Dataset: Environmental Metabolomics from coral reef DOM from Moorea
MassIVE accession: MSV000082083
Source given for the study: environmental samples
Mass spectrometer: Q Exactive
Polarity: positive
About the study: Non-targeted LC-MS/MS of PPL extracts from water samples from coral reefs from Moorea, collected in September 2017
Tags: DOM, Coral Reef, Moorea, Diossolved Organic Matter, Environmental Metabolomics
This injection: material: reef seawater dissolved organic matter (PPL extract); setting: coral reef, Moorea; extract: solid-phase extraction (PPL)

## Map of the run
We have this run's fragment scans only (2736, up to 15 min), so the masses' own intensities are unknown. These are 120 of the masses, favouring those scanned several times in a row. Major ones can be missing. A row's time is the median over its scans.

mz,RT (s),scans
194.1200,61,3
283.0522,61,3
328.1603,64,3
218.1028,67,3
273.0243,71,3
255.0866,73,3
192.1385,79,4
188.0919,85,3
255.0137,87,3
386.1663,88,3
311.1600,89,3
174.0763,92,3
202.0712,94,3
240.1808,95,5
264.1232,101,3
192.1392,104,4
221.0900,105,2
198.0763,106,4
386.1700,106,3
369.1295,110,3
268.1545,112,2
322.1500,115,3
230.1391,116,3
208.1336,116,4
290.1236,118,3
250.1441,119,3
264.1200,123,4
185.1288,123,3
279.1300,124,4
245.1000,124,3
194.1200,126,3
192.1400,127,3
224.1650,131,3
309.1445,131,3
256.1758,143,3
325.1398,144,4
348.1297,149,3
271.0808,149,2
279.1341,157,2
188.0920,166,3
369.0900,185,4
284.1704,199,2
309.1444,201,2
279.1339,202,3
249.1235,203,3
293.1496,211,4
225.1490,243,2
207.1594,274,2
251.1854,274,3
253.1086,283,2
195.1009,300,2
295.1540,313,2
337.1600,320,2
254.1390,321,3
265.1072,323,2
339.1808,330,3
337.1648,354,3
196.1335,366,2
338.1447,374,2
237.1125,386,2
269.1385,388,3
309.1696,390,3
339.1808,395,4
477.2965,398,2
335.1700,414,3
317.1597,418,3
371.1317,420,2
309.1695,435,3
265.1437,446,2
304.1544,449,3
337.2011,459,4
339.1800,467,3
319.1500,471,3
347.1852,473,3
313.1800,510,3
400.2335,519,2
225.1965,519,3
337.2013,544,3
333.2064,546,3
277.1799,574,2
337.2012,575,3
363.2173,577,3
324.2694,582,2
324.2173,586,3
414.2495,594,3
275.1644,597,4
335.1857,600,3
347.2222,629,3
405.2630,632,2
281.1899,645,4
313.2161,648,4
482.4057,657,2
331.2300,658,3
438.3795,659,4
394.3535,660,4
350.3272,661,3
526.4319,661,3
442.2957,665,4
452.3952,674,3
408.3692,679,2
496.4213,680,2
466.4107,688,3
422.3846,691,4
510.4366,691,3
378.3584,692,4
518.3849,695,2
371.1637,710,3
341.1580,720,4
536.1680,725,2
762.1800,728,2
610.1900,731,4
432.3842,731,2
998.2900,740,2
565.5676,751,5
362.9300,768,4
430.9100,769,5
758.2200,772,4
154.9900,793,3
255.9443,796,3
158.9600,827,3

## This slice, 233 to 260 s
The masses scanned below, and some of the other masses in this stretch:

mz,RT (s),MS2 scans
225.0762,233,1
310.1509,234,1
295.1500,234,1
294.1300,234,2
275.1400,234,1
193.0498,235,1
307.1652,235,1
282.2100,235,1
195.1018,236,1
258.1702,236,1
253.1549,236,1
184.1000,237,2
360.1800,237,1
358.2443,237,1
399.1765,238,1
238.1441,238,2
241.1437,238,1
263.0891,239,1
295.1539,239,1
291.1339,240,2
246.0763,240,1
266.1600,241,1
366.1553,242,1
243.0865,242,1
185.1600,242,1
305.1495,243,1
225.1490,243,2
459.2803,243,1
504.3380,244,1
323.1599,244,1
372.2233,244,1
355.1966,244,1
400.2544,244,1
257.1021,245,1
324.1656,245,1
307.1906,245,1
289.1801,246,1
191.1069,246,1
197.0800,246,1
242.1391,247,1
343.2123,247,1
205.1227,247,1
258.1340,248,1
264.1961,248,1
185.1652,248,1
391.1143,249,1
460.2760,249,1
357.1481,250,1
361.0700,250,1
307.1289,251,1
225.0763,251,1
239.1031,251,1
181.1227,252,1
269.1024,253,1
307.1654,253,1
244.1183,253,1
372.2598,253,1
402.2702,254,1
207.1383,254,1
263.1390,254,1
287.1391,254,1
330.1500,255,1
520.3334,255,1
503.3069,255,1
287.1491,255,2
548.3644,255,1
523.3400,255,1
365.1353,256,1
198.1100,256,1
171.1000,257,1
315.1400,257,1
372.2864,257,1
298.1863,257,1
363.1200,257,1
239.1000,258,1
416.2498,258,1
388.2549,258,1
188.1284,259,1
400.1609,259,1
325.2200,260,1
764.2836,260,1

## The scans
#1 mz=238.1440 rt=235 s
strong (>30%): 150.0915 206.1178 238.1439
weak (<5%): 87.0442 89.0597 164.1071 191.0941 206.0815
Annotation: The ion is C13H20NO3+.
Assigned peaks: 87.0442 C4H7O2+; 150.0915 C9H12NO+ (loss of C4H8O2); 206.1178 C12H16NO2+ (loss of CH4O); 238.1439 C13H20NO3+ (precursor)

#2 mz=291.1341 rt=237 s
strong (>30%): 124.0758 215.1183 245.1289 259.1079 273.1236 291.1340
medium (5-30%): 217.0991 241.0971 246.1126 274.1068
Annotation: The ion is C15H19N2O4+.
Assigned peaks: 124.0758 C7H10NO+; 215.1183 C13H15N2O+ (loss of C2H4O3); 241.0971 C14H13N2O2+; 245.1289 C14H17N2O2+ (loss of CH2O2); 246.1126 C14H16NO3+ (loss of CH3NO); 259.1079 C14H15N2O3+ (loss of CH4O); 273.1236 C15H17N2O3+ (loss of H2O); 274.1068 C15H16NO4+ (loss of NH3); 291.1340 C15H19N2O4+ (precursor)

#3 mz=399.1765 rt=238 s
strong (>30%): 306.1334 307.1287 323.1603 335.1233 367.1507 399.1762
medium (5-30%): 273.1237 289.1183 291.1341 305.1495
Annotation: Ion C18H27N2O8+, likely [M+H]+ of C18H26N2O8; structure open.
Assigned peaks: 273.1237 C15H17N2O3+; 289.1183 C15H17N2O4+; 291.1341 C15H19N2O4+; 305.1495 C16H21N2O4+ (loss of C2H6O4); 306.1334 C16H20NO5+ (loss of C2H7NO3); 307.1287 C15H19N2O5+ (loss of C3H8O3); 323.1603 C16H23N2O5+ (loss of C2H4O3); 335.1233 C16H19N2O6+; 367.1507 C17H23N2O7+ (loss of CH4O); 399.1762 C18H27N2O8+ (precursor)

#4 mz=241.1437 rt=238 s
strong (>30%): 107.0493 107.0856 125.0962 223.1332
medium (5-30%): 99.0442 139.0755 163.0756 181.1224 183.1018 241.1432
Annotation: Ion C13H21O4+, likely [M+H]+ of C13H20O4; structure open.
Assigned peaks: 99.0442 C5H7O2+; 107.0493 C7H7O+; 107.0856 C8H11+; 125.0962 C8H13O+; 139.0755 C8H11O2+; 163.0756 C10H11O2+; 181.1224 C11H17O2+ (loss of C2H4O2); 183.1018 C10H15O3+ (loss of C3H6O); 223.1332 C13H19O3+ (loss of H2O); 241.1432 C13H21O4+ (precursor)

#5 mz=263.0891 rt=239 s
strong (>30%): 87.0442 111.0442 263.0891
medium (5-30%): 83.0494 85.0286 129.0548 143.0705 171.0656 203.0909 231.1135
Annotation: Ion formula probably C12H16NaO5+.
Assigned peaks: 83.0494 C5H7O+; 85.0286 C4H5O2+; 87.0442 C4H7O2+; 111.0442 C6H7O2+; 129.0548 C6H9O3+; 143.0705 C7H11O3+; 171.0656 C8H11O4+ (loss of C4H5NaO); 203.0909 C9H15O5+ (loss of C3HNa); 263.0891 C12H16NaO5+ (precursor)

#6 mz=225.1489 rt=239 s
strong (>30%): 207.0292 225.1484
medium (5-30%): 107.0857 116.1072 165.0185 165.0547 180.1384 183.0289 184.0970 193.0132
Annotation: Ion formula probably C13H21O3+.

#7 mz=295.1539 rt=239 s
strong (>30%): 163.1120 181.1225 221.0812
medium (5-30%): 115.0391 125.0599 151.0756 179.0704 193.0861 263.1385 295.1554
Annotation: Ion C16H23O5+, likely [M+H]+ of C16H22O5; structure open.
Assigned peaks: 115.0391 C5H7O3+; 125.0599 C7H9O2+; 151.0756 C9H11O2+; 163.1120 C11H15O+; 179.0704 C10H11O3+; 181.1225 C11H17O2+; 193.0861 C11H13O3+; 221.0812 C12H13O4+ (loss of C4H10O); 295.1554 C16H23O5+ (precursor)

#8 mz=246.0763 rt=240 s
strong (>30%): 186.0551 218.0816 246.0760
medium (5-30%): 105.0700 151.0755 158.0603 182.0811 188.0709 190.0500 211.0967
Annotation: The ion is C13H12NO4+.
Assigned peaks: 105.0700 C8H9+; 158.0603 C10H8NO+ (loss of C3H4O3); 186.0551 C11H8NO2+ (loss of C2H4O2); 188.0709 C11H10NO2+ (loss of C2H2O2); 190.0500 C10H8NO3+ (loss of C3H4O); 218.0816 C12H12NO3+ (loss of CO); 246.0760 C13H12NO4+ (precursor)

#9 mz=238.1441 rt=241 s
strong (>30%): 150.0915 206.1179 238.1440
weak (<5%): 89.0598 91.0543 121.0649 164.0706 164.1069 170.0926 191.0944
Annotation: The ion is C13H20NO3+.
Assigned peaks: 91.0543 C7H7+; 121.0649 C8H9O+; 150.0915 C9H12NO+ (loss of C4H8O2); 206.1179 C12H16NO2+ (loss of CH4O); 238.1440 C13H20NO3+ (precursor)

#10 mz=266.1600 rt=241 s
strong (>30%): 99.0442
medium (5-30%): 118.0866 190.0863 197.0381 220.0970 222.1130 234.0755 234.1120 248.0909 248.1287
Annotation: Ion formula probably C11H24NO6+.
Possible structures for C11H20O6 [M+NH4]+ (probability): 2-[2-[2-(2-hydroxyethoxy)ethoxy]ethoxy]ethyl prop-2-enoate, C=CC(=O)OCCOCCOCCOCCO, p=0.15; other, p=0.85
Assigned peaks: 99.0442 C5H7O2+; 118.0866 C5H12NO2+

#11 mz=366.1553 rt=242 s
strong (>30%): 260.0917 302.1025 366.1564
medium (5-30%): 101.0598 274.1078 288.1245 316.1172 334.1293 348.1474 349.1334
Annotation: Ion C18H24NO7+, likely [M+H]+ of C18H23NO7; structure open.
Assigned peaks: 101.0598 C5H9O2+; 260.0917 C14H14NO4+; 274.1078 C15H16NO4+ (loss of C3H8O3); 288.1245 C16H18NO4+ (loss of C2H6O3); 302.1025 C16H16NO5+; 334.1293 C17H20NO6+ (loss of CH4O); 366.1564 C18H24NO7+ (precursor)

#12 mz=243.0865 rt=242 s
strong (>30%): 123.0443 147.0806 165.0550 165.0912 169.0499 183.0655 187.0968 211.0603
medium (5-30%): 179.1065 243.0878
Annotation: Ion C11H15O6+, likely [M+H]+ of C11H14O6; structure open.
Assigned peaks: 123.0443 C7H7O2+; 147.0806 C10H11O+ (loss of CH4O5); 165.0550 C9H9O3+ (loss of C2H6O3); 165.0912 C10H13O2+ (loss of CH2O4); 169.0499 C8H9O4+ (loss of C3H6O2); 183.0655 C9H11O4+ (loss of C2H4O2); 187.0968 C9H15O4+ (loss of C2O2); 211.0603 C10H11O5+ (loss of CH4O); 243.0878 C11H15O6+ (precursor)

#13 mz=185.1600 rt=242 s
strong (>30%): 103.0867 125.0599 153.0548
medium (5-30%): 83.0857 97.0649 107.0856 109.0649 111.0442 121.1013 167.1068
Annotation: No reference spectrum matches. No formula scored well.

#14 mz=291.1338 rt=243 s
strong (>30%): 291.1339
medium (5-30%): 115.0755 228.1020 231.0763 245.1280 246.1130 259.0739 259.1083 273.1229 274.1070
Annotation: Ion formula probably C15H19N2O4+. May be an in-source fragment.
Assigned peaks: 115.0755 C6H11O2+; 228.1020 C14H14NO2+ (loss of CH5NO2); 231.0763 C12H11N2O3+ (loss of C3H8O); 245.1280 C14H17N2O2+ (loss of CH2O2); 246.1130 C14H16NO3+ (loss of CH3NO); 259.1083 C14H15N2O3+ (loss of CH4O); 273.1229 C15H17N2O3+ (loss of H2O); 274.1070 C15H16NO4+ (loss of NH3); 291.1339 C15H19N2O4+ (precursor)

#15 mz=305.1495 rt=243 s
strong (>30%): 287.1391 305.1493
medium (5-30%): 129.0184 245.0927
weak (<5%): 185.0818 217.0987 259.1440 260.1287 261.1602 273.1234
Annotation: The ion is C16H21N2O4+.
Possible structures for C16H20N2O4 [M+H]+ (probability): CC1CC2OC(=O)C3(CCN=N3)C2C(O)C2(C)C(=O)C=CC12, p=0.08; CCC1C(=O)NC(C=C2NC(=O)C(CCC(=O)O)=C2C)=C1C, p=0.05; CCC1=C(C=C2NC(=O)C(CCC(=O)O)=C2C)NC(=O)C1C, p=0.04; other, p=0.83
Assigned peaks: 129.0184 C5H5O4+; 185.0818 C9H13O4+; 245.0927 C13H13N2O3+ (loss of C3H8O); 259.1440 C15H19N2O2+ (loss of CH2O2); 273.1234 C15H17N2O3+ (loss of CH4O); 287.1391 C16H19N2O3+ (loss of H2O); 305.1493 C16H21N2O4+ (precursor)

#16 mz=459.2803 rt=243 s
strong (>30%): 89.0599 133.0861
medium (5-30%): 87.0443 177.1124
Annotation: C20H42O11, seen as [M+H]+; assigned to decaethylene glycol, OCCOCCOCCOCCOCCOCCOCCOCCOCCOCCO.
Possible structures for C20H42O11 [M+H]+ (probability): decaethylene glycol, OCCOCCOCCOCCOCCOCCOCCOCCOCCOCCO, p=0.92; other, p=0.08
Assigned peaks: 87.0443 C4H7O2+; 89.0599 C4H9O2+ (*CCOCCO); 133.0861 C6H13O3+ (*CCOCCOCCO); 177.1124 C8H17O4+ (*CCOCCOCCOCCO)

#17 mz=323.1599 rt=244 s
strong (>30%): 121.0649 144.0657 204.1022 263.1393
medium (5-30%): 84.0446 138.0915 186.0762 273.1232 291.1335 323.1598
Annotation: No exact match. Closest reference: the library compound, CC(=O)NC(CCC(=O)O)C(=O)NCCc1ccc(O)cc1 ([M+H]+ 309.1445), shifted by +14.0157 (+CH2). Ion C16H23N2O5+, neutral C16H22N2O5. Most simply one more CH2 (methylated form or homolog), position undetermined. The scaffold is a hypothesis.
Assigned peaks: 84.0446 C4H6NO+; 121.0649 C8H9O+; 138.0915 C8H12NO+; 144.0657 C6H10NO3+; 186.0762 C8H12NO4+; 204.1022 C12H14NO2+; 263.1393 C14H19N2O3+ (loss of C2H4O2); 323.1598 C16H23N2O5+ (precursor)

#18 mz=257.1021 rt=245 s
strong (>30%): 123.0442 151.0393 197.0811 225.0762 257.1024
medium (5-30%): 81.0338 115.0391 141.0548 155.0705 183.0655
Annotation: The ion is C12H17O6+.
Assigned peaks: 81.0338 C5H5O+; 115.0391 C5H7O3+; 123.0442 C7H7O2+; 141.0548 C7H9O3+; 151.0393 C8H7O3+; 155.0705 C8H11O3+; 183.0655 C9H11O4+ (loss of C3H6O2); 197.0811 C10H13O4+ (loss of C2H4O2); 225.0762 C11H13O5+ (loss of CH4O); 257.1024 C12H17O6+ (precursor)

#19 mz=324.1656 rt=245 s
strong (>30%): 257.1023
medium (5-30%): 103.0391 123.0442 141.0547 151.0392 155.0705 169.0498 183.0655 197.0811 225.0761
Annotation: Ion C13H26NO8+, likely [M+NH4]+ of C13H22O8; structure open.
Assigned peaks: 103.0391 C4H7O3+; 123.0442 C7H7O2+; 141.0547 C7H9O3+; 151.0392 C8H7O3+; 155.0705 C8H11O3+; 169.0498 C8H9O4+; 197.0811 C10H13O4+; 225.0761 C11H13O5+; 257.1023 C12H17O6+

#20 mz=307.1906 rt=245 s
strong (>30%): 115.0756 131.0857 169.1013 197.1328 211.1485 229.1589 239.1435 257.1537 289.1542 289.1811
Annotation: The ion is C18H27O4+.
Assigned peaks: 115.0756 C6H11O2+; 197.1328 C15H17+; 211.1485 C16H19+; 229.1589 C16H21O+ (loss of C2H6O3); 239.1435 C17H19O+; 257.1537 C17H21O2+; 289.1811 C18H25O3+ (loss of H2O)

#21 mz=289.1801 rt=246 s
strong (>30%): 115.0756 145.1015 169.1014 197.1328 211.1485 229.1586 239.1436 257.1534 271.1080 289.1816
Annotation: The ion is C18H25O3+.
Assigned peaks: 115.0756 C6H11O2+; 169.1014 C13H13+; 197.1328 C15H17+ (loss of C3H8O3); 211.1485 C16H19+ (loss of C2H6O3); 229.1586 C16H21O+ (loss of C2H4O2); 239.1436 C17H19O+; 257.1534 C17H21O2+ (loss of CH4O); 289.1816 C18H25O3+ (precursor)

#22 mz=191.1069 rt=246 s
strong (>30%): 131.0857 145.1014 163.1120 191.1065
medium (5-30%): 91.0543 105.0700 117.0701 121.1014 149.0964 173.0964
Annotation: The ion is C12H15O2+. May be an in-source fragment.
Assigned peaks: 91.0543 C7H7+; 105.0700 C8H9+ (loss of C4H6O2); 117.0701 C9H9+ (loss of C3H6O2); 121.1014 C9H13+ (loss of C3H2O2); 149.0964 C10H13O+ (loss of C2H2O); 163.1120 C11H15O+ (loss of CO); 173.0964 C12H13O+ (loss of H2O); 191.1065 C12H15O2+ (precursor)

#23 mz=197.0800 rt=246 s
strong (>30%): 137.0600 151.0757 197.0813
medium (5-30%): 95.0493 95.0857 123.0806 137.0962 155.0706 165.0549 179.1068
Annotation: Ion C10H13O4+, likely [M+H]+ of C10H12O4; structure open.
Assigned peaks: 95.0493 C6H7O+; 95.0857 C7H11+; 123.0806 C8H11O+ (loss of C2H2O3); 137.0600 C8H9O2+ (loss of C2H4O2); 151.0757 C9H11O2+ (loss of CH2O2); 155.0706 C8H11O3+ (loss of C2H2O); 165.0549 C9H9O3+ (loss of CH4O); 197.0813 C10H13O4+ (precursor)

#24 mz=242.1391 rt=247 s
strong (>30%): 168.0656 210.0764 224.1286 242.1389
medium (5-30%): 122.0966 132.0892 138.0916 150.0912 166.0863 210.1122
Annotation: Ion C12H20NO4+, likely [M+H]+ of C12H19NO4; structure open.
Assigned peaks: 122.0966 C8H12N+; 138.0916 C8H12NO+; 150.0912 C9H12NO+ (loss of C3H8O3); 166.0863 C9H12NO2+ (loss of C3H8O2); 168.0656 C8H10NO3+ (loss of C4H10O); 210.1122 C11H16NO3+ (loss of CH4O); 224.1286 C12H18NO3+ (loss of H2O); 242.1389 C12H20NO4+ (precursor)

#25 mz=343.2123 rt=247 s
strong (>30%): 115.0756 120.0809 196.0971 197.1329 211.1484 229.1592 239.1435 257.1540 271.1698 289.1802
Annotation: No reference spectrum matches. Candidate ion formulas, none certain: C18H31O6+, score 0.35. Neutral losses: 3 H2O to 289.1802. Fragments with one fitting formula: 120.0809 C8H10N+, 115.0756 C6H11O2+. Commonly read as 120.0809 (phenylalanine immonium), though other structures fit.

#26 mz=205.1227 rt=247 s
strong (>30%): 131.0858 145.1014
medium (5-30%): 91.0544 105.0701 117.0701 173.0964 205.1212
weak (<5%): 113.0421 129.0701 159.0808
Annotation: The ion is C13H17O2+.
Assigned peaks: 91.0544 C7H7+; 105.0701 C8H9+; 117.0701 C9H9+ (loss of C4H8O2); 173.0964 C12H13O+ (loss of CH4O); 205.1212 C13H17O2+ (precursor)

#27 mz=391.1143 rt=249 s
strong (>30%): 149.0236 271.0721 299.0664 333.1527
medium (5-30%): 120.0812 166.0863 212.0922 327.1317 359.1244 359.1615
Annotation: Ion C18H19N2O8+, likely [M+H]+ of C18H18N2O8; structure open. A better scan would help confirm this.
Assigned peaks: 120.0812 C8H10N+; 149.0236 C8H5O3+; 166.0863 C9H12NO2+; 212.0922 C10H14NO4+; 271.0721 C14H11N2O4+; 299.0664 C15H11N2O5+ (loss of C3H8O3)

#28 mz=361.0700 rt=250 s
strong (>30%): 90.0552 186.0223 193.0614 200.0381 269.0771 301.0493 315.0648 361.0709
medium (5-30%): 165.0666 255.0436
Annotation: Ion formula probably C13H17N2O8S+.
Assigned peaks: 90.0552 C3H8NO2+; 165.0666 C8H9N2O2+; 186.0223 C7H8NO3S+; 193.0614 C9H9N2O3+; 200.0381 C8H10NO3S+; 255.0436 C10H11N2O4S+; 269.0771 C11H13N2O6+ (loss of C2H4O2S); 301.0493 C11H13N2O6S+ (loss of C2H4O2); 315.0648 C12H15N2O6S+ (loss of CH2O2); 361.0709 C13H17N2O8S+ (precursor)

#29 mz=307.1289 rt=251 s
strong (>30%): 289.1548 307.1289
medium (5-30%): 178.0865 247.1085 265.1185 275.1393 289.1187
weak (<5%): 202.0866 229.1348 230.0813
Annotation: Ion formula probably C15H19N2O5+.
Assigned peaks: 178.0865 C10H12NO2+; 202.0866 C12H12NO2+; 229.1348 C14H17N2O+ (loss of CH2O4); 230.0813 C13H12NO3+ (loss of C2H7NO2); 247.1085 C13H15N2O3+ (loss of C2H4O2); 265.1185 C13H17N2O4+ (loss of C2H2O); 289.1187 C15H17N2O4+ (loss of H2O); 307.1289 C15H19N2O5+ (precursor)

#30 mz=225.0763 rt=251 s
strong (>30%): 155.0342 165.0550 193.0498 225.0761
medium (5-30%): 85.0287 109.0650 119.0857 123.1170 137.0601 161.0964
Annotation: The ion is C11H13O5+.
Assigned peaks: 85.0287 C4H5O2+; 109.0650 C7H9O+; 119.0857 C9H11+; 137.0601 C8H9O2+ (loss of C3H4O3); 155.0342 C7H7O4+ (loss of C4H6O); 165.0550 C9H9O3+ (loss of C2H4O2); 193.0498 C10H9O4+ (loss of CH4O); 225.0761 C11H13O5+ (precursor)

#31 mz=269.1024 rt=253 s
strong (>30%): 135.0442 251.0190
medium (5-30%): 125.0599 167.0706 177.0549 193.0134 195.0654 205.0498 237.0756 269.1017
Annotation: The ion is C13H17O6+.
Assigned peaks: 125.0599 C7H9O2+; 135.0442 C8H7O2+; 167.0706 C9H11O3+; 177.0549 C10H9O3+ (loss of C3H8O3); 195.0654 C10H11O4+ (loss of C3H6O2); 205.0498 C11H9O4+; 237.0756 C12H13O5+ (loss of CH4O); 269.1017 C13H17O6+ (precursor)

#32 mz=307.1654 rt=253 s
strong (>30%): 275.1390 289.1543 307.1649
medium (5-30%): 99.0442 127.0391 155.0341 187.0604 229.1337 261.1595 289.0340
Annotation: The ion is C16H23N2O4+.
Assigned peaks: 99.0442 C5H7O2+; 127.0391 C6H7O3+; 155.0341 C7H7O4+; 229.1337 C14H17N2O+ (loss of C2H6O3); 261.1595 C15H21N2O2+ (loss of CH2O2); 275.1390 C15H19N2O3+ (loss of CH4O); 289.1543 C16H21N2O3+ (loss of H2O); 307.1649 C16H23N2O4+ (precursor)

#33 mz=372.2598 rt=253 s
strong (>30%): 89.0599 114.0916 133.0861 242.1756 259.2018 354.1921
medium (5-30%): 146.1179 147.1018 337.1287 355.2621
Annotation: Ion formula probably C16H38NO8+.
Assigned peaks: 89.0599 C4H9O2+; 133.0861 C6H13O3+; 147.1018 C7H15O3+; 242.1756 C13H24NO3+

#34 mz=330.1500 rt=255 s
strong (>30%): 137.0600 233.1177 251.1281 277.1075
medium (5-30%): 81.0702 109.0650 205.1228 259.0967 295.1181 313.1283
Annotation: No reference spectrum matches. No formula scored well. Fragments with one fitting formula: 137.0600 C8H9O2+, 109.0650 C7H9O+, 81.0702 C6H9+.

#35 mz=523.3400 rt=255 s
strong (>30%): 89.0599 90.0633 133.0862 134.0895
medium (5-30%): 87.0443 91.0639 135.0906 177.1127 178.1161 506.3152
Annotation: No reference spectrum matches. No formula scored well. Fragments with one fitting formula: 133.0862 C6H13O3+, 89.0599 C4H9O2+, 87.0443 C4H7O2+. Commonly read as 133.0862 (polyethylene glycol unit), 89.0599 (polyethylene glycol unit), though other structures fit.

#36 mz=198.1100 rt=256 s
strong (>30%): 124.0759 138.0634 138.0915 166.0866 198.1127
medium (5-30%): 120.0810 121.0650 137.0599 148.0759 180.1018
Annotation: Ion C10H16NO3+, likely [M+H]+ of C10H15NO3; structure open.
Assigned peaks: 120.0810 C8H10N+ (loss of C2H6O3); 121.0650 C8H9O+ (loss of C2H7NO2); 124.0759 C7H10NO+ (loss of C3H6O2); 137.0599 C8H9O2+ (loss of C2H7NO); 138.0915 C8H12NO+ (loss of C2H4O2); 148.0759 C9H10NO+; 166.0866 C9H12NO2+ (loss of CH4O); 180.1018 C10H14NO2+ (loss of H2O); 198.1127 C10H16NO3+ (precursor)

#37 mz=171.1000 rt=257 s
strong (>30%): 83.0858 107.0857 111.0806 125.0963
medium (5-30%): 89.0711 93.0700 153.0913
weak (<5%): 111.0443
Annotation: Ion C9H15O3+, likely [M+H]+ of C9H14O3; structure open.
Assigned peaks: 83.0858 C6H11+ (loss of C3H4O3); 93.0700 C7H9+ (loss of C2H6O3); 107.0857 C8H11+ (loss of CH2O2 + H2O); 111.0806 C7H11O+ (loss of C2H4O2); 125.0963 C8H13O+ (loss of CH2O2); 153.0913 C9H13O2+ (loss of H2O)

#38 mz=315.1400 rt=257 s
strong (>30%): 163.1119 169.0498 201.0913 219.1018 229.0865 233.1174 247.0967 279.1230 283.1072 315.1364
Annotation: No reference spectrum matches. No formula scored well. Fragments with one fitting formula: 163.1119 C11H15O+.

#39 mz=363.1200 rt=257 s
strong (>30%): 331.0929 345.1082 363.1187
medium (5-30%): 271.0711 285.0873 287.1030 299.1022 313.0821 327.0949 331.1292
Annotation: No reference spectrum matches. Candidate ion formulas, none certain: C17H19N2O7+, score 0.45. Neutral losses: CH4O to 331.0929.

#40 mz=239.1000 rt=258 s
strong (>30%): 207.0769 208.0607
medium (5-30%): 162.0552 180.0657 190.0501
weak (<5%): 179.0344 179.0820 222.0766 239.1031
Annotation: Ion C11H15N2O4+, likely [M+H]+ of C11H14N2O4; structure open.
Assigned peaks: 162.0552 C9H8NO2+ (loss of C2H7NO2); 179.0820 C9H11N2O2+ (loss of C2H4O2); 180.0657 C9H10NO3+ (loss of C2H5NO); 190.0501 C10H8NO3+; 207.0769 C10H11N2O3+ (loss of CH4O); 208.0607 C10H10NO4+ (loss of CH5N); 239.1031 C11H15N2O4+ (precursor)

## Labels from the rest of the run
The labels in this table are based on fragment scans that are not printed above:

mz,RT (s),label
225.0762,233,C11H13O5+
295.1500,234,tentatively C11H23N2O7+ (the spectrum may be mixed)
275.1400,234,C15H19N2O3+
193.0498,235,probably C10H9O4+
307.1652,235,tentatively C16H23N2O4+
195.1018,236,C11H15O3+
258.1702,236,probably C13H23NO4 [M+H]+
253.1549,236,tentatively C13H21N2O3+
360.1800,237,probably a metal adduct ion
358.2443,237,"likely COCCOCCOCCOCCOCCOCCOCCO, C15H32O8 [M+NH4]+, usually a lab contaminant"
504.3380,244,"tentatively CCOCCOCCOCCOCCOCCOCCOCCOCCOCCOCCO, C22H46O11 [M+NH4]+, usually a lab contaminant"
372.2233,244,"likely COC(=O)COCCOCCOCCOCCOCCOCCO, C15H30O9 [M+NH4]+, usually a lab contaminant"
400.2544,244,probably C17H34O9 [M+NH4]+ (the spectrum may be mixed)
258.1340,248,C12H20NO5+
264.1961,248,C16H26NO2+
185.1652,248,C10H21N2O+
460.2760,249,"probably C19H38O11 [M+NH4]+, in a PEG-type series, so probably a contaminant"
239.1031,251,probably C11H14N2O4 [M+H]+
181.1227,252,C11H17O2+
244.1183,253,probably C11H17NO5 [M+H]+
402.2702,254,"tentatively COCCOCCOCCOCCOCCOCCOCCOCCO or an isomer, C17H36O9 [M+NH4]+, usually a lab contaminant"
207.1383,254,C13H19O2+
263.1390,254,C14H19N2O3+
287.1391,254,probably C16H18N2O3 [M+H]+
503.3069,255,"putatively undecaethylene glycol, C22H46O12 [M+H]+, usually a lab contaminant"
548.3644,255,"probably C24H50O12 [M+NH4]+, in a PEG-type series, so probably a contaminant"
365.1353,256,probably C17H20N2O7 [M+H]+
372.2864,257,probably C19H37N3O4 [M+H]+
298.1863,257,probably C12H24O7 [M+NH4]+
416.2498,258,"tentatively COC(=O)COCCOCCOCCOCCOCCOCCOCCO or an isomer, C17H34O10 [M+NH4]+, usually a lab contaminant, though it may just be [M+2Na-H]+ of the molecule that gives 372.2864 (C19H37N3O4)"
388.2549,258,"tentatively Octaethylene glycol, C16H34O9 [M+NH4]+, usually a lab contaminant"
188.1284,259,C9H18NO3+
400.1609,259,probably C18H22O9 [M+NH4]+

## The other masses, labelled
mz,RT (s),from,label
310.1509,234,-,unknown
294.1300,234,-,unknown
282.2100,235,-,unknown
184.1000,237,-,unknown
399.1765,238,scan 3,probably C18H26N2O8 [M+H]+
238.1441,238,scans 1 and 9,C13H20NO3+
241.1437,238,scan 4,probably C13H20O4 [M+H]+
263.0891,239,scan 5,tentatively C12H16NaO5+
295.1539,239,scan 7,probably C16H22O5 [M+H]+
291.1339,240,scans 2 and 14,C15H19N2O4+
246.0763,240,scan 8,C13H12NO4+
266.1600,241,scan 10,tentatively C11H24NO6+
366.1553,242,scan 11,probably C18H23NO7 [M+H]+
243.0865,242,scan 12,probably C11H14O6 [M+H]+
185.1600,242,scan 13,unknown
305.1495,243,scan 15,C16H21N2O4+
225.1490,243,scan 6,tentatively C13H21O3+
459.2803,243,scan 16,"decaethylene glycol, C20H42O11 [M+H]+, usually a lab contaminant"
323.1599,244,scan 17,probably C16H22N2O5 [M+H]+
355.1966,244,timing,"probably [M+H]+ of the molecule that gives 372.2233 (likely COC(=O)COCCOCCOCCOCCOCCOCCO), usually a lab contaminant"
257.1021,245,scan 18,C12H17O6+
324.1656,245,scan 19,probably C13H22O8 [M+NH4]+
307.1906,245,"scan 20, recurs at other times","C18H27O4+ (perhaps background, or a peak's tail)"
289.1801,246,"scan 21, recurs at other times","C18H25O3+ (perhaps background, or a peak's tail)"
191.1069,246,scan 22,C12H15O2+
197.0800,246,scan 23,probably C10H12O4 [M+H]+
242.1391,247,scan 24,probably C12H19NO4 [M+H]+
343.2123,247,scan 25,unknown
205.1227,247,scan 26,C13H17O2+
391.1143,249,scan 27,probably C18H18N2O8 [M+H]+
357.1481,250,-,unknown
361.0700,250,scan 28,tentatively C13H17N2O8S+
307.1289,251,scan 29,tentatively C15H19N2O5+
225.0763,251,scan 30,C11H13O5+
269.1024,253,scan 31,C13H17O6+
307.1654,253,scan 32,C16H23N2O4+
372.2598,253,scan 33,tentatively C16H38NO8+
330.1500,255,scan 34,unknown
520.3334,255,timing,"probably [M+NH4]+ of the molecule that gives 503.3069 (putatively undecaethylene glycol), usually a lab contaminant"
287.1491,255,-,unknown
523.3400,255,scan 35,unknown
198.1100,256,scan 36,probably C10H15NO3 [M+H]+
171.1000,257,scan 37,probably C9H14O3 [M+H]+
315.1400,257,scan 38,unknown
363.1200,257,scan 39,unknown
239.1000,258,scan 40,probably C11H14N2O4 [M+H]+
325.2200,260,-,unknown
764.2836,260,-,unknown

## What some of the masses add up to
- At 244 s, 2 masses probably come from one molecule, likely COC(=O)COCCOCCOCCOCCOCCOCCO (C15H30O9), usually a lab contaminant: 372.2233 [M+NH4]+ and 355.1966 [M+H]+.
- At 255 s, 2 masses probably come from one molecule, putatively undecaethylene glycol (C22H46O12), usually a lab contaminant: 503.3069 [M+H]+ and 520.3334 [M+NH4]+.